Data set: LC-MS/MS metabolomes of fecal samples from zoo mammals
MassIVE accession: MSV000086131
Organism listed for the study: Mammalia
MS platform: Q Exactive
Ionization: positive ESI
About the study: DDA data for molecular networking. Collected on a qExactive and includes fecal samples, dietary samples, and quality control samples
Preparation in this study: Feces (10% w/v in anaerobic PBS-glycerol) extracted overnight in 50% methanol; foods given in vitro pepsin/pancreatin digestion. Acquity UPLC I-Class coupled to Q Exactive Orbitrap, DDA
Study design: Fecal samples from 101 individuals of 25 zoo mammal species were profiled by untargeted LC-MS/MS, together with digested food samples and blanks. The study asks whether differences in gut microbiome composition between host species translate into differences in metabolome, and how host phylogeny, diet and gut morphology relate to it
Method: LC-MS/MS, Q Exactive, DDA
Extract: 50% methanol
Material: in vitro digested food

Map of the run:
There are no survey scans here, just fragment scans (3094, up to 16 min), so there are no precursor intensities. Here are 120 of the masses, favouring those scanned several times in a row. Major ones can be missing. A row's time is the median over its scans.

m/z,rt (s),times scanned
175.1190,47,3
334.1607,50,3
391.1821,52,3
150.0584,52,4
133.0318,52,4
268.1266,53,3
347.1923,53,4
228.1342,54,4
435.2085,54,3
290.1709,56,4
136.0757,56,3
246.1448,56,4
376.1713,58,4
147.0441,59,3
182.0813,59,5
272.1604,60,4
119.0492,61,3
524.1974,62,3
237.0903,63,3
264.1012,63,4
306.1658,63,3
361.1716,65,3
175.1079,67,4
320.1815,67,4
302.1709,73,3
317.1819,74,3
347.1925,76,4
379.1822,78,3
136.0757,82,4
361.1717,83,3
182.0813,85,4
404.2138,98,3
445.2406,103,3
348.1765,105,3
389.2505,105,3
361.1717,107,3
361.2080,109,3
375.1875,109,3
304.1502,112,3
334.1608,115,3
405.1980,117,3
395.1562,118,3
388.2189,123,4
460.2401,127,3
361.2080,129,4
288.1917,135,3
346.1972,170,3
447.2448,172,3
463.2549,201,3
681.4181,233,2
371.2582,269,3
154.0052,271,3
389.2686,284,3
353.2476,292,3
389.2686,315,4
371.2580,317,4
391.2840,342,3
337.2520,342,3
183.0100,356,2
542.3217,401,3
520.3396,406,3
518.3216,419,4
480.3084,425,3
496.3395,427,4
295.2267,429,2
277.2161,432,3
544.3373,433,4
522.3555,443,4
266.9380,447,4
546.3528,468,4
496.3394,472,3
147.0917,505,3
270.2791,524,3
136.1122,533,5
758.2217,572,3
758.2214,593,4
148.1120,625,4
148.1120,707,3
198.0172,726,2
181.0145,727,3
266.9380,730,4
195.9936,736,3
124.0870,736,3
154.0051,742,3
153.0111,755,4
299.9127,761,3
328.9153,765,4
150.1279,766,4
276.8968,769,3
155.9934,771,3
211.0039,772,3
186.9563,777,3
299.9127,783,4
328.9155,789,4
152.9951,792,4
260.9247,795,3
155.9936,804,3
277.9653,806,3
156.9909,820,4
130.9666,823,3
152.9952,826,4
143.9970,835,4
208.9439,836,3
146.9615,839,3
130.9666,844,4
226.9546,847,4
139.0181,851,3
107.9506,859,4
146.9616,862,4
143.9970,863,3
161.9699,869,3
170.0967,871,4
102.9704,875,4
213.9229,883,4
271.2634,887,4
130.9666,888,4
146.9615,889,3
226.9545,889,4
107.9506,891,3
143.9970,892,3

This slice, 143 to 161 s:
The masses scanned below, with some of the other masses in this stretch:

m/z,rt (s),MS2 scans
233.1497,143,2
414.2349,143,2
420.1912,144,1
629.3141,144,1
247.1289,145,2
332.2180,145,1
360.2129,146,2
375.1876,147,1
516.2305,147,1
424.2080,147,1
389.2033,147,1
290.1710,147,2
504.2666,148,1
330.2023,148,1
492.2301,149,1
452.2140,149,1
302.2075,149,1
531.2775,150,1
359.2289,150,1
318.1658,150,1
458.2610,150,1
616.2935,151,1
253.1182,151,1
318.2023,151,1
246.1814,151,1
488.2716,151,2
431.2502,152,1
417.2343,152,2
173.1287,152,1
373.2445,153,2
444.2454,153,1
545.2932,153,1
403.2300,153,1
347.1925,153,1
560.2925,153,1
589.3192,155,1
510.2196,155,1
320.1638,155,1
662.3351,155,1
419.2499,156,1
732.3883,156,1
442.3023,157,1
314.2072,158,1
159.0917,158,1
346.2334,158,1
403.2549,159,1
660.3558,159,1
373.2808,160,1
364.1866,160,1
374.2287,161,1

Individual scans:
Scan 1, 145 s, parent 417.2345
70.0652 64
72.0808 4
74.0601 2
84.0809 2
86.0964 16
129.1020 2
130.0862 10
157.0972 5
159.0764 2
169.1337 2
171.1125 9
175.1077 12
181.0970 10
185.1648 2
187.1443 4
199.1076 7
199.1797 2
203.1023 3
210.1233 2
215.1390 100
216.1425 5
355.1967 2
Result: Best ion formula, uncertain: C18H33N4O7+.

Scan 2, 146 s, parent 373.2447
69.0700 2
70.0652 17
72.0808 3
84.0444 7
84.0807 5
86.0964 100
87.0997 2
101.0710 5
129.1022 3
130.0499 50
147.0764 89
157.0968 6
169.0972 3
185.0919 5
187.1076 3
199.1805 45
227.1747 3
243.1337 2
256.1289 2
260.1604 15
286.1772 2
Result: [M+H]+ of C17H32N4O5; a weak lead is Ile-Ile-Gln, CCC(C)C(N)C(=O)NC(C(=O)NC(CCC(N)=O)C(=O)O)C(C)CC or something close to it.
Structure candidates for C17H32N4O5 [M+H]+, most likely first: Ile-Ile-Gln, CCC(C)C(N)C(=O)NC(C(=O)NC(CCC(N)=O)C(=O)O)C(C)CC (0.12); Ile-Leu-Gln, CCC(C)C(N)C(=O)NC(CC(C)C)C(=O)NC(CCC(N)=O)C(=O)O (0.04); Leu-Leu-Gln, CC(C)CC(N)C(=O)NC(CC(C)C)C(=O)NC(CCC(N)=O)C(=O)O (0.03); other (0.81)

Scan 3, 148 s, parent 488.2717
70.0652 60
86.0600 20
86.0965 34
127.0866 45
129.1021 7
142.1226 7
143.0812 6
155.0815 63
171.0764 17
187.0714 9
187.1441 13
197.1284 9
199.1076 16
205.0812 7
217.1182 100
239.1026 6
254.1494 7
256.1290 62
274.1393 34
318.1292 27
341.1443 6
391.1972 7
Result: Ion C21H38N5O8+, likely [M+H]+ of C21H37N5O8; structure open. Likely class: Polypeptides.

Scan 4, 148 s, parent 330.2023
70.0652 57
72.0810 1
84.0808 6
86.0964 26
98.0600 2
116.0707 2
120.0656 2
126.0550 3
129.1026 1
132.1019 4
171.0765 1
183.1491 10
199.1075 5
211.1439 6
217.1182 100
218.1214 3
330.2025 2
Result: [M+H]+ of C15H27N3O5; a weak lead is Ile-Pro-Thr, CCC(C)C(N)C(=O)N1CCCC1C(=O)NC(C(=O)O)C(C)O or something close to it. Likely class: Carboxylic acids and derivatives.

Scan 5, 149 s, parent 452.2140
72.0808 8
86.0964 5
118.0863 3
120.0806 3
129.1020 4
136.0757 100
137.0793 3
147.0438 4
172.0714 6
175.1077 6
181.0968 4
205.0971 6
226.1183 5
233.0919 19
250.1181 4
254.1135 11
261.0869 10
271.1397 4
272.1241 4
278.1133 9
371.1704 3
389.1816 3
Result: Ion C20H30N5O7+, likely [M+H]+ of C20H29N5O7; structure open. Likely class: Polypeptides.
Structure candidates for C20H29N5O7 [M+H]+, most likely first: CC(C)C(NC(=O)CNC(=O)C(CC(N)=O)NC(=O)C(N)Cc1ccc(O)cc1)C(=O)O (in silico) (0.23); other (0.77)

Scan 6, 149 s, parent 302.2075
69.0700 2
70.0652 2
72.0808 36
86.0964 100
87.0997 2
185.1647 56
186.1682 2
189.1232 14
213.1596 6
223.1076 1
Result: [M+H]+ of C14H27N3O4; a weak lead is Ile-Val-Ala, CCC(C)C(N)C(=O)NC(C(=O)NC(C)C(=O)O)C(C)C or something close to it. Likely class: Polypeptides.
Structure candidates for C14H27N3O4 [M+H]+, most likely first: Ile-Val-Ala, CCC(C)C(N)C(=O)NC(C(=O)NC(C)C(=O)O)C(C)C (0.24); Val-Ile-Ala, CCC(C)C(NC(=O)C(N)C(C)C)C(=O)NC(C)C(=O)O (0.04); Leu-Val-Ala, CC(C)CC(N)C(=O)NC(C(=O)NC(C)C(=O)O)C(C)C (0.03); other (0.69)

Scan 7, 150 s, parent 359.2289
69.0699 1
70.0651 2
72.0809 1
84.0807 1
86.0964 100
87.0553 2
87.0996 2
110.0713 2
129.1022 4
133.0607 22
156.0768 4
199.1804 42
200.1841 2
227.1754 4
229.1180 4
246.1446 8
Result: [M+H]+ of C16H30N4O5; a weak lead is Ile-Leu-Asn, CCC(C)C(N)C(=O)NC(CC(C)C)C(=O)NC(CC(N)=O)C(=O)O or something close to it. Likely class: Polypeptides.
Structure candidates for C16H30N4O5 [M+H]+, most likely first: Ile-Leu-Asn, CCC(C)C(N)C(=O)NC(CC(C)C)C(=O)NC(CC(N)=O)C(=O)O (0.11); Leu-Leu-Asn, CC(C)CC(N)C(=O)NC(CC(C)C)C(=O)NC(CC(N)=O)C(=O)O (0.06); Leu-Ile-Asn, CCC(C)C(NC(=O)C(N)CC(C)C)C(=O)NC(CC(N)=O)C(=O)O (0.05); Ile-Ile-Asn, CCC(C)C(N)C(=O)NC(C(=O)NC(CC(N)=O)C(=O)O)C(C)CC (0.05); other (0.73)

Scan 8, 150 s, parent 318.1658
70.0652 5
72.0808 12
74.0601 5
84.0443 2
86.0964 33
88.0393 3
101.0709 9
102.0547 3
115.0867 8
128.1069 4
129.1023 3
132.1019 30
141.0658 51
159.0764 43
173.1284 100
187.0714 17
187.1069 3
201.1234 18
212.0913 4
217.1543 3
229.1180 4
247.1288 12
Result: Ion C13H24N3O6+, likely [M+H]+ of C13H23N3O6; structure open.

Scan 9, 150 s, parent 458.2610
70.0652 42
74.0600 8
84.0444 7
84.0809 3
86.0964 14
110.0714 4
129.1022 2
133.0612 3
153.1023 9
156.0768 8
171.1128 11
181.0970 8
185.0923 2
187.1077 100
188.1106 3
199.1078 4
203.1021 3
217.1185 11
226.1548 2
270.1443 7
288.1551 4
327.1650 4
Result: Ion C20H36N5O7+, likely [M+H]+ of C20H35N5O7; structure open.

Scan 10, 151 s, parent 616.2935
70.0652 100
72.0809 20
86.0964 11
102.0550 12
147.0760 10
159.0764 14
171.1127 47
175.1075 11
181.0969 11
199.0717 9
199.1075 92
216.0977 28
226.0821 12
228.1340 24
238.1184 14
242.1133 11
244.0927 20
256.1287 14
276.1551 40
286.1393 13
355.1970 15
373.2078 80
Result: Small ions: 171.1127 C8H15N2O2+, 159.0764 C6H11N2O3+, 102.0550 C4H8NO2+, 72.0809 C4H10N+, 70.0652 C4H8N+. Often a marker: 70.0652 (proline immonium); isomers are possible. No confident formula. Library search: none.

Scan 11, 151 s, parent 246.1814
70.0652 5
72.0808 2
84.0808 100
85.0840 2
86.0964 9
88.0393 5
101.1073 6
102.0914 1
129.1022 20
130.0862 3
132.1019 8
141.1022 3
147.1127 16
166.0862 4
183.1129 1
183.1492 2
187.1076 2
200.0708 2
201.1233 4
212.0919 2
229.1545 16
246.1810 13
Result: Ion C11H24N3O3+, likely [M+H]+ of C11H23N3O3; structure open. Likely class: Carboxylic acids and derivatives.

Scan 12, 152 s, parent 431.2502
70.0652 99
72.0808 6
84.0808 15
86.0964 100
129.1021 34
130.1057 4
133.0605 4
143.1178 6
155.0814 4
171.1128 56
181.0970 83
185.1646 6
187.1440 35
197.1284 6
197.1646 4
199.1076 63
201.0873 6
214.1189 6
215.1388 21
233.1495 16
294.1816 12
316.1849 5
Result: Ion C19H35N4O7+, likely [M+H]+ of C19H34N4O7; structure open. A better scan would help confirm this.
Structure candidates for C19H34N4O7 [M+H]+, most likely first: CCC(C)C(N)C(=O)NC(C(=O)N1CCCC1C(=O)NC(C(=O)O)C(C)O)C(C)O (in silico) (0.14); other (0.86)

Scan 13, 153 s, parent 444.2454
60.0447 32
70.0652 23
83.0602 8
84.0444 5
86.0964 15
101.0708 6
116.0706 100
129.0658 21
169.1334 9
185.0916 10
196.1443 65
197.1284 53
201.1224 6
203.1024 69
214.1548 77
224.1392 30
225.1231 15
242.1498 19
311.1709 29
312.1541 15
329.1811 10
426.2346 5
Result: Ion C19H34N5O7+, likely [M+H]+ of C19H33N5O7; structure open.

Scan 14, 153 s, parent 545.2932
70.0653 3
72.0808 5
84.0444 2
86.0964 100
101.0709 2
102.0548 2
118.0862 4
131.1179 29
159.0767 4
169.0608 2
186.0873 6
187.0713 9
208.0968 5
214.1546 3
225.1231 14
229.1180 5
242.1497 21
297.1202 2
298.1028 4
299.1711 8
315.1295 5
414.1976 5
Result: Best ion formula, uncertain: C23H41N6O9+.

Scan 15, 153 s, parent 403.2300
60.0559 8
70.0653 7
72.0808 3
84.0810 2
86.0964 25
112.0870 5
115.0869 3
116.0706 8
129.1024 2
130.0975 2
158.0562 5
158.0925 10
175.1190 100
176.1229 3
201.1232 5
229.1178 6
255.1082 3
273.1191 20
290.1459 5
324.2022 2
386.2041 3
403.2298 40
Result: [M+H]+ of C16H30N6O6; a weak lead is Asp-Ile-Arg, CCC(C)C(NC(=O)C(N)CC(=O)O)C(=O)NC(CCCN=C(N)N)C(=O)O or something close to it. Likely class: Polypeptides.

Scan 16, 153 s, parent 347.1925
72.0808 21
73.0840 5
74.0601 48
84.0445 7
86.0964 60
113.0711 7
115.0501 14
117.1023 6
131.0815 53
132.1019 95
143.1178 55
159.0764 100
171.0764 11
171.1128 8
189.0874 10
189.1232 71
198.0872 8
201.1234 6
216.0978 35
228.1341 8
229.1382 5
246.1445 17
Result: Ion C14H27N4O6+, likely [M+H]+ of C14H26N4O6; structure open. Likely class: Polypeptides.
Structure candidates for C14H26N4O6 [M+H]+, most likely first: CC(C)CC(NC(=O)CNC(=O)CNC(=O)C(N)C(C)O)C(=O)O (in silico) (0.14); CCC(C)C(NC(=O)CNC(=O)CNC(=O)C(N)C(C)O)C(=O)O (in silico) (0.05); other (0.81)

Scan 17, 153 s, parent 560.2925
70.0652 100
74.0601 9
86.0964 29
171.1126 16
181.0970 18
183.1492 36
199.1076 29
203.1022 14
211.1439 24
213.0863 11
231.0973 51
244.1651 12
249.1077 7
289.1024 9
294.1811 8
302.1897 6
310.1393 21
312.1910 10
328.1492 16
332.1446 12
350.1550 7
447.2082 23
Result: Ion C24H42N5O10+, likely [M+H]+ of C24H41N5O10; structure open.

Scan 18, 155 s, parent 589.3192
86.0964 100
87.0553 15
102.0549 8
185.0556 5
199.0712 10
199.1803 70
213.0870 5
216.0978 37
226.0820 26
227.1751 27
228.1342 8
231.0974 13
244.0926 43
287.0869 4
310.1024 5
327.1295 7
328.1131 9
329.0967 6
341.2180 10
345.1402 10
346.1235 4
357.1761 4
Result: Ion C25H45N6O10+, likely [M+H]+ of C25H44N6O10; structure open.

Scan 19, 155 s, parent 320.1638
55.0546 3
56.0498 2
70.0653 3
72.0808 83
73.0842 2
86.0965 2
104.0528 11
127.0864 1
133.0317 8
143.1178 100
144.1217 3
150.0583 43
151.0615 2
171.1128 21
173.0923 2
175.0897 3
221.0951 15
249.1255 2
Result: Ion C13H26N3O4S+, likely [M+H]+ of C13H25N3O4S; structure open.
Structure candidates for C13H25N3O4S [M+H]+, most likely first: Val-Ala-Met, CSCCC(NC(=O)C(C)NC(=O)C(N)C(C)C)C(=O)O (0.46); other (0.54)

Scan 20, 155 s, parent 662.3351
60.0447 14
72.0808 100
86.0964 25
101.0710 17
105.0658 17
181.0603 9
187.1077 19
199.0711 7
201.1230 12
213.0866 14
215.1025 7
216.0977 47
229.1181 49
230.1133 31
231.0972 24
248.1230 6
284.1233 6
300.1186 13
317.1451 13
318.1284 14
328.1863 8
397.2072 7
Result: Small ions: 105.0658 C3H9N2O2+, 101.0710 C4H9N2O+, 86.0964 C5H12N+, 72.0808 C4H10N+, 60.0447 C2H6NO+. Often a marker: 86.0964 (leucine or isoleucine immonium); isomers are possible. Tentative formulas, best first: C27H48N7O12+ 0.18. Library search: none.

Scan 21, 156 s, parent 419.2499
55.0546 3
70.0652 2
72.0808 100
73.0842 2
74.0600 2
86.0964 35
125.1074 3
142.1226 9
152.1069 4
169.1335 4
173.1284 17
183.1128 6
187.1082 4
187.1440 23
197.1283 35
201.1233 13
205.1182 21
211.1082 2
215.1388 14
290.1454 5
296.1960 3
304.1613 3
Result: Best ion formula, uncertain: C18H35N4O7+.

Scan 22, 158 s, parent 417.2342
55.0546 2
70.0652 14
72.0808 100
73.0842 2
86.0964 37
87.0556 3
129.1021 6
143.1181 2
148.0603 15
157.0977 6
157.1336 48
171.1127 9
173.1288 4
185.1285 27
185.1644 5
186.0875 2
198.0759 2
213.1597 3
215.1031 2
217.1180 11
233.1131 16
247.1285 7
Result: Ion C18H33N4O7+, likely [M+H]+ of C18H32N4O7; structure open. Likely class: Polypeptides.
Structure candidates for C18H32N4O7 [M+H]+, most likely first: CC(C)CC(NC(=O)C(C)N)C(=O)NC(C(=O)NC(CC(=O)O)C(=O)O)C(C)C (in silico) (0.07); CCC(C)C(NC(=O)C(C)N)C(=O)NC(C(=O)NC(CC(=O)O)C(=O)O)C(C)C (in silico) (0.03); other (0.90)

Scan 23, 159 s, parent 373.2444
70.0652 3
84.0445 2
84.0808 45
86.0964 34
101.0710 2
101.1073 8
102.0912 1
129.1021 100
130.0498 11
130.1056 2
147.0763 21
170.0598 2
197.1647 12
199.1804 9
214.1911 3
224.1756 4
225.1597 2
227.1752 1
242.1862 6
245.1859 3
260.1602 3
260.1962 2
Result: Ion C17H33N4O5+, likely [M+H]+ of C17H32N4O5; structure open.

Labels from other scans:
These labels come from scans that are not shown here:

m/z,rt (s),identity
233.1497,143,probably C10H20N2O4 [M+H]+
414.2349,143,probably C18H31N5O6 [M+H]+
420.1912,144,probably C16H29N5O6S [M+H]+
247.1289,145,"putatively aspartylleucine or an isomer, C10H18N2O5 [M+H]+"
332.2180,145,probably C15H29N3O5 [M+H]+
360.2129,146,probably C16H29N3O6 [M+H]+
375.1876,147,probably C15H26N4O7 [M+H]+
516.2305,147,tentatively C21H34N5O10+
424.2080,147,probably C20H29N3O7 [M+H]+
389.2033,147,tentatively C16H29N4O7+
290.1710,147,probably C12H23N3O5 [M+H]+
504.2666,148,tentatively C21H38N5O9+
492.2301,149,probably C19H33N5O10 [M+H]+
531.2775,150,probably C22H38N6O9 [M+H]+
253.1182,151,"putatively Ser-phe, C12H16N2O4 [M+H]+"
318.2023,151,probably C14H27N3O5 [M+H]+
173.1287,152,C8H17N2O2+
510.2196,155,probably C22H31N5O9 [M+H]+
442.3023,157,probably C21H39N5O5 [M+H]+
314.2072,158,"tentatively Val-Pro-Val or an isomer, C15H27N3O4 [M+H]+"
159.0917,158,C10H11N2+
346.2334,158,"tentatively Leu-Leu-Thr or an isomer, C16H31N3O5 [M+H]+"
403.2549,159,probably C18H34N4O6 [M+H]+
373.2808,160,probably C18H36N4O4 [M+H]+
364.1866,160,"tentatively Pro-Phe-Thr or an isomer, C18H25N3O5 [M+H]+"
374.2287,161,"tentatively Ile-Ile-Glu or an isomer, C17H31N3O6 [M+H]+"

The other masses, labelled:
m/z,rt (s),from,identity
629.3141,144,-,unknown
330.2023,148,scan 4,"tentatively Ile-Pro-Thr or an isomer, C15H27N3O5 [M+H]+"
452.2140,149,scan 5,probably C20H29N5O7 [M+H]+
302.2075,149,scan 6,"tentatively Ile-Val-Ala or an isomer, C14H27N3O4 [M+H]+"
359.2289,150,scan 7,"tentatively Ile-Leu-Asn or an isomer, C16H30N4O5 [M+H]+"
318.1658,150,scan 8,probably C13H23N3O6 [M+H]+
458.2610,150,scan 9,probably C20H35N5O7 [M+H]+
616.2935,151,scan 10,unknown
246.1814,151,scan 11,probably C11H23N3O3 [M+H]+
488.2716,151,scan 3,probably C21H37N5O8 [M+H]+
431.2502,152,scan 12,probably C19H34N4O7 [M+H]+
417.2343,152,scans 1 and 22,probably C18H32N4O7 [M+H]+
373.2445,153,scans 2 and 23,"tentatively Ile-Ile-Gln or an isomer, C17H32N4O5 [M+H]+"
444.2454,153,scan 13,probably C19H33N5O7 [M+H]+
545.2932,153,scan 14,tentatively C23H41N6O9+
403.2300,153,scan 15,"tentatively Asp-Ile-Arg or an isomer, C16H30N6O6 [M+H]+"
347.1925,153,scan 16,probably C14H26N4O6 [M+H]+
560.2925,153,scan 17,probably C24H41N5O10 [M+H]+
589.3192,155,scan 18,probably C25H44N6O10 [M+H]+
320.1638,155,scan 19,probably C13H25N3O4S [M+H]+
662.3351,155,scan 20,unknown
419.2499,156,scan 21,tentatively C18H35N4O7+
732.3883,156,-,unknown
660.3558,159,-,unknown